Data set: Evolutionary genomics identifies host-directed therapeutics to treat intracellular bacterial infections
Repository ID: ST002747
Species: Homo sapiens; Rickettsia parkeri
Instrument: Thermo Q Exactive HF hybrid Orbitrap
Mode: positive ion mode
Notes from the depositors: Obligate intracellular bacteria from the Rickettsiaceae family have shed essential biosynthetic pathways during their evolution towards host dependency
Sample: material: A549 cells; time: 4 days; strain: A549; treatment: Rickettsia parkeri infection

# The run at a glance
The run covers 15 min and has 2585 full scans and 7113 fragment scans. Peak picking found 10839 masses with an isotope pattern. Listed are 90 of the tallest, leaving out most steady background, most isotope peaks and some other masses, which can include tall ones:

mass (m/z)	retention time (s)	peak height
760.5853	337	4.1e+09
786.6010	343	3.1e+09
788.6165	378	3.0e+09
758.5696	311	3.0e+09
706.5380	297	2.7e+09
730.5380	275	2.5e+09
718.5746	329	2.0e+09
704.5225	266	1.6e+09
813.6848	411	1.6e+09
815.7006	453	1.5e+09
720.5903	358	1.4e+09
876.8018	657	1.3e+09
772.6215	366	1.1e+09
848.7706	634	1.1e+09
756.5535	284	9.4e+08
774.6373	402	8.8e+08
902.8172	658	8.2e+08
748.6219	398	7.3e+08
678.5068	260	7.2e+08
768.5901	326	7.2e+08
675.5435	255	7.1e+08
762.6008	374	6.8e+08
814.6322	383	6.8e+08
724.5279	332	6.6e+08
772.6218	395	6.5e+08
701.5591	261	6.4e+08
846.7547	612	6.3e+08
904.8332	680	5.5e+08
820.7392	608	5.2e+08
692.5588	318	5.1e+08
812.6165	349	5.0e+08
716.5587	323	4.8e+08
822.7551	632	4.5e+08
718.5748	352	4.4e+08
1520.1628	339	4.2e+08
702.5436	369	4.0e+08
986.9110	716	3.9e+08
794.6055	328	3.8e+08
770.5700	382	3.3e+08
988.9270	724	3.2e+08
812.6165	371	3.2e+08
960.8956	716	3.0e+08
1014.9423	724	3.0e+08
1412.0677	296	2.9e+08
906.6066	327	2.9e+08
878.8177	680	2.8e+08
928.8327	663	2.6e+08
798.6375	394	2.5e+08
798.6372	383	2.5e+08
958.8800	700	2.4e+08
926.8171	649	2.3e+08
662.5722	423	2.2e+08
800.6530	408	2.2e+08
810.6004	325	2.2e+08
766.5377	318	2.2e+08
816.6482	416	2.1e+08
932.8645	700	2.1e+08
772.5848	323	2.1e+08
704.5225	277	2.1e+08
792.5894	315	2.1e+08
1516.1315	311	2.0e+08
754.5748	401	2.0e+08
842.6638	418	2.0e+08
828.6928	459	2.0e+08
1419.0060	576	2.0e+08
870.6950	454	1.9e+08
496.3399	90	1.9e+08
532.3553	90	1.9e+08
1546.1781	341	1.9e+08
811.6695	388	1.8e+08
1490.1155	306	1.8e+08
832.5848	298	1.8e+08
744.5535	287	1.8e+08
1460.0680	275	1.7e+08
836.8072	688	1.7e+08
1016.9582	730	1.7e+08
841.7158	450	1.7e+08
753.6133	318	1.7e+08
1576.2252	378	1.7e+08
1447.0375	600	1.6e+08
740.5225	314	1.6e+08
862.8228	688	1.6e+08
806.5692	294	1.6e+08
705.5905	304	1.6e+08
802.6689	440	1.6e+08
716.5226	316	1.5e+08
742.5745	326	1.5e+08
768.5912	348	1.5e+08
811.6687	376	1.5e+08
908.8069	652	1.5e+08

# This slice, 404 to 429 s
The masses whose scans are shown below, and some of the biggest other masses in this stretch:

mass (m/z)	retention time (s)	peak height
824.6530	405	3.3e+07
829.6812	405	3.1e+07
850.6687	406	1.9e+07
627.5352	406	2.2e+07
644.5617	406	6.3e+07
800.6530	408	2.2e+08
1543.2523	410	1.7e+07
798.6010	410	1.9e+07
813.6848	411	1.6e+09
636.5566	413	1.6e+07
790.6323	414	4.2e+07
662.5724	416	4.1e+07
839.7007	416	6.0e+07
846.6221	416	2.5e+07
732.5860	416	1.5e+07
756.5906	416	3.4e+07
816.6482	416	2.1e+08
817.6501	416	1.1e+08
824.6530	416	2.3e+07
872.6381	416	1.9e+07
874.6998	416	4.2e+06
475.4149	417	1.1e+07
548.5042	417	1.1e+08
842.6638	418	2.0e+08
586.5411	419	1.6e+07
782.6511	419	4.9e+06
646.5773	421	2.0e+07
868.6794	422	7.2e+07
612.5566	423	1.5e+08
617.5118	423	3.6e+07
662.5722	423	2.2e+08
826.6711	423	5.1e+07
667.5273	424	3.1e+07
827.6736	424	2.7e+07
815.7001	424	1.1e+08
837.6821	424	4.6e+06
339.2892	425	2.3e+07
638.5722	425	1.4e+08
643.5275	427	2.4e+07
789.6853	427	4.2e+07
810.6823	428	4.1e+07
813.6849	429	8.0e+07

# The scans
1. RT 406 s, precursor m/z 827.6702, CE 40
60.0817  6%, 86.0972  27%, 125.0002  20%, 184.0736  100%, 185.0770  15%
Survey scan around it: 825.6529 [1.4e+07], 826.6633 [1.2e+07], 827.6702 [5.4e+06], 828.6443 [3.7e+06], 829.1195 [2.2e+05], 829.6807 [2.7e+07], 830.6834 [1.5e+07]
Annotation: Low-mass fragments fit 86.0972 C5H12N+, 60.0817 C3H10N+. No formula scored well. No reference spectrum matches.

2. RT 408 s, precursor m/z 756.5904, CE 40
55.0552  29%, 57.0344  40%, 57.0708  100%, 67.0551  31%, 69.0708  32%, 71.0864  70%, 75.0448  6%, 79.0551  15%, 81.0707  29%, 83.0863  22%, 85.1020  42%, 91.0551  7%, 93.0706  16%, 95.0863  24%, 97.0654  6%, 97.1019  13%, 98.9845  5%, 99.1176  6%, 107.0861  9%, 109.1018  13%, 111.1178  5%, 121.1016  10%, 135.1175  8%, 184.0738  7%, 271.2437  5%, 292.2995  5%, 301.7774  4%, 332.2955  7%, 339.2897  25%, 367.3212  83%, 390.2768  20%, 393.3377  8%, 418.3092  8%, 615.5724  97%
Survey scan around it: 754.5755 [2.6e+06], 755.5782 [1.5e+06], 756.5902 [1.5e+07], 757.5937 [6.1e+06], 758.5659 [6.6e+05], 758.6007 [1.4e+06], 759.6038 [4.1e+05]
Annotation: Ion formula C43H83NO7P+; adduct and structure open. Estimated probability 0.99.
Annotated peaks: 393.3377: C25H45O3+; 271.2437: C20H31+; 184.0738: C5H15NO4P+; 135.1175: C10H15+; 121.1016: C9H13+; 111.1178: C8H15+; 109.1018: C8H13+; 107.0861: C8H11+; 99.1176: C7H15+; 98.9845: H4O4P+; 97.1019: C7H13+; 97.0654: C6H9O+; 95.0863: C7H11+; 93.0706: C7H9+; 91.0551: C7H7+; 85.1020: C6H13+; 83.0863: C6H11+; 81.0707: C6H9+; 79.0551: C6H7+; 75.0448: C3H7O2+; 71.0864: C5H11+; 69.0708: C5H9+; 67.0551: C5H7+; 57.0708: C4H9+; 57.0344: C3H5O+; 55.0552: C4H7+

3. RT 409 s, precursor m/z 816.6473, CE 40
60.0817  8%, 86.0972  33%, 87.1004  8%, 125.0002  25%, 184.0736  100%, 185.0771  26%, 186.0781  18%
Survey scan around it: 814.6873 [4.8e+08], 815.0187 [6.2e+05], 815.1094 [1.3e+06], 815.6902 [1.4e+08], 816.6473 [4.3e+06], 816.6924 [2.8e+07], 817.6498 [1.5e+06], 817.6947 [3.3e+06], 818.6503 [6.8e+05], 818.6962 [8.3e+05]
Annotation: Lipid PC 38:1 (C46H90NO8P, [M+H]+); chains and positions are not fixed. Estimated probability 0.97.
Annotated peaks: 186.0781: C8H12NO4+; 184.0736: C5H15NO4P+; 125.0002: C2H6O4P+; 86.0972: C5H12N+; 60.0817: C3H10N+

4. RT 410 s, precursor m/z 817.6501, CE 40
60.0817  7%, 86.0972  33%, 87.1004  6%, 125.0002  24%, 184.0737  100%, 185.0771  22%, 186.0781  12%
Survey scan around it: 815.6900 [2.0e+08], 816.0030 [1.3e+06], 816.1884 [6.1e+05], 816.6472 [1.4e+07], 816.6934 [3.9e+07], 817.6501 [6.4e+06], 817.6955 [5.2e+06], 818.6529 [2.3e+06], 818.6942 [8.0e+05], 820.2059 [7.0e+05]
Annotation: Lipid PC 38:1 (C46H90NO8P, [M+H]+); chains and positions are not fixed. The selected precursor is its M+1 isotope peak. Estimated probability 0.92.

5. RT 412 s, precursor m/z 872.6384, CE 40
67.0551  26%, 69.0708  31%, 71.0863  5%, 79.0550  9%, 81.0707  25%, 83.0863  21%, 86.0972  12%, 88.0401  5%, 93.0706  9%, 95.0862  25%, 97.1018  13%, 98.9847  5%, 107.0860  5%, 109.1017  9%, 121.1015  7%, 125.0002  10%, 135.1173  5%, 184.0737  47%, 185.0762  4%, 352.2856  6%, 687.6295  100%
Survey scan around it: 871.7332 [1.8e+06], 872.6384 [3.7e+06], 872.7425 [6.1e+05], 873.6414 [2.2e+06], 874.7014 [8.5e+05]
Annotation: phosphatidylserine; PS 42:2; C48H90NO10P; [M+H]+.
Annotated peaks: 352.2856: C21H38NO3+; 135.1173: C10H15+; 121.1015: C9H13+; 109.1017: C8H13+; 107.0860: C8H11+; 98.9847: H4O4P+; 97.1018: C7H13+; 95.0862: C7H11+; 93.0706: C7H9+; 88.0401: C3H6NO2+; 83.0863: C6H11+; 81.0707: C6H9+; 79.0550: C6H7+; 71.0863: C5H11+; 69.0708: C5H9+; 67.0551: C5H7+

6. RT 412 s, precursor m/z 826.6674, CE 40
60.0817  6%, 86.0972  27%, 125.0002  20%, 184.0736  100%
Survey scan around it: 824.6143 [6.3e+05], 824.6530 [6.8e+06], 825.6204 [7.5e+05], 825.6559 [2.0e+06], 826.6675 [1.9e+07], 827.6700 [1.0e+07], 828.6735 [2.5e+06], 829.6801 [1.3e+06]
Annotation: Level 3: PC O-40:3 | C48H92NO7P | [M+H]+.
Annotated peaks: 184.0736: C5H15NO4P+; 125.0002: C2H6O4P+; 86.0972: C5H12N+; 60.0817: C3H10N+

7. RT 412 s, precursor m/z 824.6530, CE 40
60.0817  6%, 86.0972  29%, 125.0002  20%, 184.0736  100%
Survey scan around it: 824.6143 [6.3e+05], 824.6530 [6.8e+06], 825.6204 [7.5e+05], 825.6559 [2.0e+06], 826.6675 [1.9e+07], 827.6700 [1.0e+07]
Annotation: [M+H]+ of PC O-40:4, C48H90NO7P (rule-based lipid annotation).
Annotated peaks: 184.0736: C5H15NO4P+; 125.0002: C2H6O4P+; 86.0972: C5H12N+; 60.0817: C3H10N+

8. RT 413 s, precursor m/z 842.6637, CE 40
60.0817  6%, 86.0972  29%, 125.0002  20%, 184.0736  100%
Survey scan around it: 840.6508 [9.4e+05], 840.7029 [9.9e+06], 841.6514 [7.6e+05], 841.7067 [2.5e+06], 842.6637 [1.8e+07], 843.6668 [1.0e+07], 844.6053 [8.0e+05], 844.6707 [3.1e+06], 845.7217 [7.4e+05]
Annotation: Lipid: PC 40:2 (C48H92NO8P, [M+H]+).
Annotated peaks: 184.0736: C5H15NO4P+; 125.0002: C2H6O4P+; 86.0972: C5H12N+; 60.0817: C3H10N+

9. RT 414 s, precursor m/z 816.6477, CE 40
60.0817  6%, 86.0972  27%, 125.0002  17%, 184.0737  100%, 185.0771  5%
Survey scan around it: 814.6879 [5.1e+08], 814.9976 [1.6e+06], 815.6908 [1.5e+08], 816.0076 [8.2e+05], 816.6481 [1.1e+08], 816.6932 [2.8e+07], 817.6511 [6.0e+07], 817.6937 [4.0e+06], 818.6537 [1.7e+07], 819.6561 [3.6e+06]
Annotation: Lipid: PC 38:1 (C46H90NO8P, [M+H]+).
Annotated peaks: 184.0737: C5H15NO4P+; 125.0002: C2H6O4P+; 86.0972: C5H12N+; 60.0817: C3H10N+

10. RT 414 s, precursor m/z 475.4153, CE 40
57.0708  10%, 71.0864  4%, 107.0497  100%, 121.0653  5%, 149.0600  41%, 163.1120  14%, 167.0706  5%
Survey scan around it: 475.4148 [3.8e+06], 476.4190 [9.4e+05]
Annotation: Tentatively octadecyl 3-(3-tert-butyl-4-hydroxyphenyl)propanoate, CCCCCCCCCCCCCCCCCCOC(=O)CCc1ccc(O)c(C(C)(C)C)c1 or a related isomer (C31H54O3, [M+H]+). Estimated probability 0.52.
Annotated peaks: 167.0706: C9H11O3+; 163.1120: C11H15O+; 149.0600: C9H9O2+; 121.0653: C8H9O+; 107.0497: C7H7O+; 71.0864: C5H11+; 57.0708: C4H9+
Structure candidates for C31H54O3 [M+H]+, most likely first: 0.48 octadecyl 3-(3-tert-butyl-4-hydroxyphenyl)propanoate, CCCCCCCCCCCCCCCCCCOC(=O)CCc1ccc(O)c(C(C)(C)C)c1; 0.04 tetradecyl 3-(3,5-ditert-butyl-4-hydroxyphenyl)propanoate, CCCCCCCCCCCCCCOC(=O)CCc1cc(C(C)(C)C)c(O)c(C(C)(C)C)c1; 0.48 not listed

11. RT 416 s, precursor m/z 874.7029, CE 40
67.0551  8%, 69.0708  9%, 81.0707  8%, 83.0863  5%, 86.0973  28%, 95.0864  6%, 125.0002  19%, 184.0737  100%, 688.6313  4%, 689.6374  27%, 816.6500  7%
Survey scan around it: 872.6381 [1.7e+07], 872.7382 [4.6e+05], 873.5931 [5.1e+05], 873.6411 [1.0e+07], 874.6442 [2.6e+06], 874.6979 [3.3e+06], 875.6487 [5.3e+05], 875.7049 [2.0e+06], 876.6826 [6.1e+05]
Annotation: Low-mass fragments fit 95.0864 C7H11+, 86.0973 C5H12N+, 81.0707 C6H9+, 69.0708 C5H9+, 67.0551 C5H7+. No formula scored well. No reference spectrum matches.

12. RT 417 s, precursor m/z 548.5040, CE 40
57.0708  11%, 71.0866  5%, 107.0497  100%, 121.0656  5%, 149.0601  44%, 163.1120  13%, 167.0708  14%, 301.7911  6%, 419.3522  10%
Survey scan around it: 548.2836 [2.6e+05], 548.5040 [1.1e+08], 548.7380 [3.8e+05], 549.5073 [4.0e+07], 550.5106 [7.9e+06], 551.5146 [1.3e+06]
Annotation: [M+NH4]+ of C35H62O3; probably Irganox 1076, CCCCCCCCCCCCCCCCCCOC(=O)CCc1cc(C(C)(C)C)c(O)c(C(C)(C)C)c1 or a near isomer. Estimated probability 0.82.
Annotated peaks: 167.0708: C9H11O3+; 163.1120: C11H15O+; 149.0601: C9H9O2+; 121.0656: C8H9O+; 107.0497: C7H7O+; 71.0866: C5H11+; 57.0708: C4H9+

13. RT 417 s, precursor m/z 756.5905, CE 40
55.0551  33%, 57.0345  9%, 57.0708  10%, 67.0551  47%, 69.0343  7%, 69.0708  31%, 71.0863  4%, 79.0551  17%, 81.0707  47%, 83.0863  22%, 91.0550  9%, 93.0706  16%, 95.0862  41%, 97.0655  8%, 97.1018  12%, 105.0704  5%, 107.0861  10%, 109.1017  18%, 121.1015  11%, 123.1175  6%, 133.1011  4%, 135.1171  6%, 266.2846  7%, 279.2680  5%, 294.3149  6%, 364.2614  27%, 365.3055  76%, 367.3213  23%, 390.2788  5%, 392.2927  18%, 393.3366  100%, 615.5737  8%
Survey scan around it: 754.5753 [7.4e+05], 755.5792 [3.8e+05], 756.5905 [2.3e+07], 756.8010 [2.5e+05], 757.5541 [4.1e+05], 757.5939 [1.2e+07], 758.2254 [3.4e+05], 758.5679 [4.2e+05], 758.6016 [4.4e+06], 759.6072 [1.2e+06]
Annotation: Ion formula C43H83NO7P+; adduct and structure open. Estimated probability 0.99.
Annotated peaks: 615.5737: C41H75O3+; 390.2788: C20H41NO4P+; 135.1171: C10H15+; 133.1011: C10H13+; 123.1175: C9H15+; 121.1015: C9H13+; 109.1017: C8H13+; 107.0861: C8H11+; 105.0704: C8H9+; 97.1018: C7H13+; 97.0655: C6H9O+; 95.0862: C7H11+; 93.0706: C7H9+; 91.0550: C7H7+; 83.0863: C6H11+; 81.0707: C6H9+; 79.0551: C6H7+; 71.0863: C5H11+; 69.0708: C5H9+; 69.0343: C4H5O+; 67.0551: C5H7+; 57.0708: C4H9+; 57.0345: C3H5O+; 55.0551: C4H7+

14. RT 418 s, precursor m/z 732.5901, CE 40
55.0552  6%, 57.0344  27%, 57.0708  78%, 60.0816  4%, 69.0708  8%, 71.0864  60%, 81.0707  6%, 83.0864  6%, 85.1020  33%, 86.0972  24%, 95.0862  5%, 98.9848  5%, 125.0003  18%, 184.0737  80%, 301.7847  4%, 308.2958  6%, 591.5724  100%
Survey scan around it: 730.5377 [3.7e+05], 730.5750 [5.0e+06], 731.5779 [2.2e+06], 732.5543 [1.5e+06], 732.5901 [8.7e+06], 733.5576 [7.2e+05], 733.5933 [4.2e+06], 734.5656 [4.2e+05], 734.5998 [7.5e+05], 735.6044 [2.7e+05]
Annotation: Ion formula C41H83NO7P+; adduct and structure open. Estimated probability 0.98.
Annotated peaks: 308.2958: C20H38NO+; 184.0737: C5H15NO4P+; 125.0003: C2H6O4P+; 98.9848: H4O4P+; 95.0862: C7H11+; 86.0972: C5H12N+; 85.1020: C6H13+; 83.0864: C6H11+; 81.0707: C6H9+; 71.0864: C5H11+; 69.0708: C5H9+; 60.0816: C3H10N+; 57.0708: C4H9+; 57.0344: C3H5O+; 55.0552: C4H7+

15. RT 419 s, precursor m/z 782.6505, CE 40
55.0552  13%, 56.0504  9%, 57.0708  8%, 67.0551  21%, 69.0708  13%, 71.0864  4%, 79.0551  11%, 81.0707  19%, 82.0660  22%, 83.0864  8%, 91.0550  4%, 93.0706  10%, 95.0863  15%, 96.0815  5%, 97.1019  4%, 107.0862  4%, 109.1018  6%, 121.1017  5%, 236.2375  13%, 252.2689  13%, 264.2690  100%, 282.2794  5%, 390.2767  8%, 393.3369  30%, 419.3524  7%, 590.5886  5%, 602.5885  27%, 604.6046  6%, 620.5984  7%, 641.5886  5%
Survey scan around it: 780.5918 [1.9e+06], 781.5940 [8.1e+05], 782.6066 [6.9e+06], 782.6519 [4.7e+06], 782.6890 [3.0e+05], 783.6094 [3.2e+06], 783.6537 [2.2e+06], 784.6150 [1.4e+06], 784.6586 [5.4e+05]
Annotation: Ion formula C46H88NO8+; adduct and structure open. The spectrum may be mixed.

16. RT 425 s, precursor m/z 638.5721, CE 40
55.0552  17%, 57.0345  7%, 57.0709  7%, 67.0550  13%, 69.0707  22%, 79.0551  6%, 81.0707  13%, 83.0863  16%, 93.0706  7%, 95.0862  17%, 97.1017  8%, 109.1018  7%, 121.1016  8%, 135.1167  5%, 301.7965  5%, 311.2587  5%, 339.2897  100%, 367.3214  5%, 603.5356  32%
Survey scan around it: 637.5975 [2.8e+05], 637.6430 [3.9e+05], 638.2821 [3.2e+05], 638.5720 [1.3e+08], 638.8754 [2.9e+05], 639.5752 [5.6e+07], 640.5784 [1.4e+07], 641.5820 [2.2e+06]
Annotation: Level 3: DG 18:1_18:1 | C39H72O5 | [M+NH4]+.
Annotated peaks: 135.1167: C10H15+; 121.1016: C9H13+; 109.1018: C8H13+; 97.1017: C7H13+; 95.0862: C7H11+; 93.0706: C7H9+; 83.0863: C6H11+; 81.0707: C6H9+; 79.0551: C6H7+; 69.0707: C5H9+; 67.0550: C5H7+; 57.0709: C4H9+; 57.0345: C3H5O+; 55.0552: C4H7+

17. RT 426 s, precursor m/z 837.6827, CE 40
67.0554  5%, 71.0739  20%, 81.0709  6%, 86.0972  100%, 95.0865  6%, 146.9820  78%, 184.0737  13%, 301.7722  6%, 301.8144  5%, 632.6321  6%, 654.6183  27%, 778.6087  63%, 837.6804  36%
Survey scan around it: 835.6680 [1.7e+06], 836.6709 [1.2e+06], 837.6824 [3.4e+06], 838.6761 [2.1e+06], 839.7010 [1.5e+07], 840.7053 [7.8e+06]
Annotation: C47H95N2NaO6P+; most likely C47H95N2O6P as [M+Na]+. No structure assigned. Estimated probability 0.84.
Annotated peaks: 837.6804: C47H95N2NaO6P+ (precursor); 654.6183: C42H81NNaO2+; 95.0865: C7H11+; 86.0972: C5H12N+; 81.0709: C6H9+; 67.0554: C5H7+

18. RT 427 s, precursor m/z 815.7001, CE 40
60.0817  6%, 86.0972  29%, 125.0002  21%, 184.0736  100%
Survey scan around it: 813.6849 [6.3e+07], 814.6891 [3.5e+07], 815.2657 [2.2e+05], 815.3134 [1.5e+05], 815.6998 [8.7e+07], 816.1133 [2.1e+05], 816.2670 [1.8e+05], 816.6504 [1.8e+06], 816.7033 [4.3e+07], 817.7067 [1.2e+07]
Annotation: Appears at about the same time as scan 17, and together they fit one molecule, C47H95N2O6P, as [M+Na]+ there and [M+H]+ here. Lipid: SM 42:1;O2 (C47H95N2O6P, [M+H]+).
Annotated peaks: 184.0736: C5H15NO4P+; 125.0002: C2H6O4P+; 86.0972: C5H12N+; 60.0817: C3H10N+

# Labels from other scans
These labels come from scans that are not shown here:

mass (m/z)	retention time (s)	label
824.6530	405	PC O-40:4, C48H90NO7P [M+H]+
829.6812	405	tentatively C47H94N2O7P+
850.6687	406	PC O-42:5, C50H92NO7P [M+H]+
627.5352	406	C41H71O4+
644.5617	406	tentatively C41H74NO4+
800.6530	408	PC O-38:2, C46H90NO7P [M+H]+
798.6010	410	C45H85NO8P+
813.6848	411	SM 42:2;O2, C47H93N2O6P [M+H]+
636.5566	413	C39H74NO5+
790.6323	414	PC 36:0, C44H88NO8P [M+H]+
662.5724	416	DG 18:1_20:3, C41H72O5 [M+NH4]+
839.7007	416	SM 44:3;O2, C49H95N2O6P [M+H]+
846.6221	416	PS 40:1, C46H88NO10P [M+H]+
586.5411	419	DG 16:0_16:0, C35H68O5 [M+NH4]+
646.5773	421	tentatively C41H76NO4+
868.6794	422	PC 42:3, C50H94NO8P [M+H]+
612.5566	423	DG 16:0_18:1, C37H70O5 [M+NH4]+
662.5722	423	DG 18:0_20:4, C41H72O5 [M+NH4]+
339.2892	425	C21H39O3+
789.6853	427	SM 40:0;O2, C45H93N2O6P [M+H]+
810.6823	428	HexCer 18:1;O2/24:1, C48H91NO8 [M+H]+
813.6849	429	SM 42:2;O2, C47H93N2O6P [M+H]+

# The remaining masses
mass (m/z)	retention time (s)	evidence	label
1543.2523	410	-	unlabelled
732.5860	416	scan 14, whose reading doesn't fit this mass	unlabelled
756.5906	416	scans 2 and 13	C43H83NO7P+
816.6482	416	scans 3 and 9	PC 38:1, C46H90NO8P [M+H]+
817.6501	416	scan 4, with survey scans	probably an isotope peak of 816.6482
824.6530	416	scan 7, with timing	PC O-40:4, C48H90NO7P [M+H]+, though it may just be [M+H-H2O]+ of the molecule that gives 842.6638 (PC 40:2)
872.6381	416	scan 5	PS 42:2, C48H90NO10P [M+H]+
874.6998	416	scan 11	unlabelled
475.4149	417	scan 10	tentatively octadecyl 3-(3-tert-butyl-4-hydroxyphenyl)propanoate or an isomer, C31H54O3 [M+H]+, usually a lab contaminant
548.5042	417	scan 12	likely Irganox 1076 or an isomer, C35H62O3 [M+NH4]+, usually a lab contaminant
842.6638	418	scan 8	PC 40:2, C48H92NO8P [M+H]+
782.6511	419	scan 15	probably C46H88NO8+ (the spectrum may be mixed)
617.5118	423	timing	probably [M+Na]+ of the molecule that gives 612.5566 (DG 16:0_18:1)
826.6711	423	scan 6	PC O-40:3, C48H92NO7P [M+H]+
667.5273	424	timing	probably [M+Na]+ of the molecule that gives 662.5722 (DG 18:0_20:4)
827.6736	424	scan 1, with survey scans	probably an isotope peak of 826.6711
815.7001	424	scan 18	SM 42:1;O2, C47H95N2O6P [M+H]+
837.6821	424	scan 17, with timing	probably [M+Na]+ of the molecule that gives 815.7001 (SM 42:1;O2)
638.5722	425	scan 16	DG 18:1_18:1, C39H72O5 [M+NH4]+
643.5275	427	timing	probably [M+Na]+ of the molecule that gives 638.5722 (DG 18:1_18:1)

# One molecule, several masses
- At 423 s, 2 masses probably come from one molecule, DG 18:0_20:4 (C41H72O5): 662.5722 [M+NH4]+ and 667.5273 [M+Na]+.
- At 423 s, 2 masses probably come from one molecule, DG 16:0_18:1 (C37H70O5): 612.5566 [M+NH4]+ and 617.5118 [M+Na]+.
- At 424 s, 2 masses probably come from one molecule, SM 42:1;O2 (C47H95N2O6P): 815.7001 [M+H]+ and 837.6821 [M+Na]+.
- At 425 s, 2 masses probably come from one molecule, DG 18:1_18:1 (C39H72O5): 638.5722 [M+NH4]+ and 643.5275 [M+Na]+.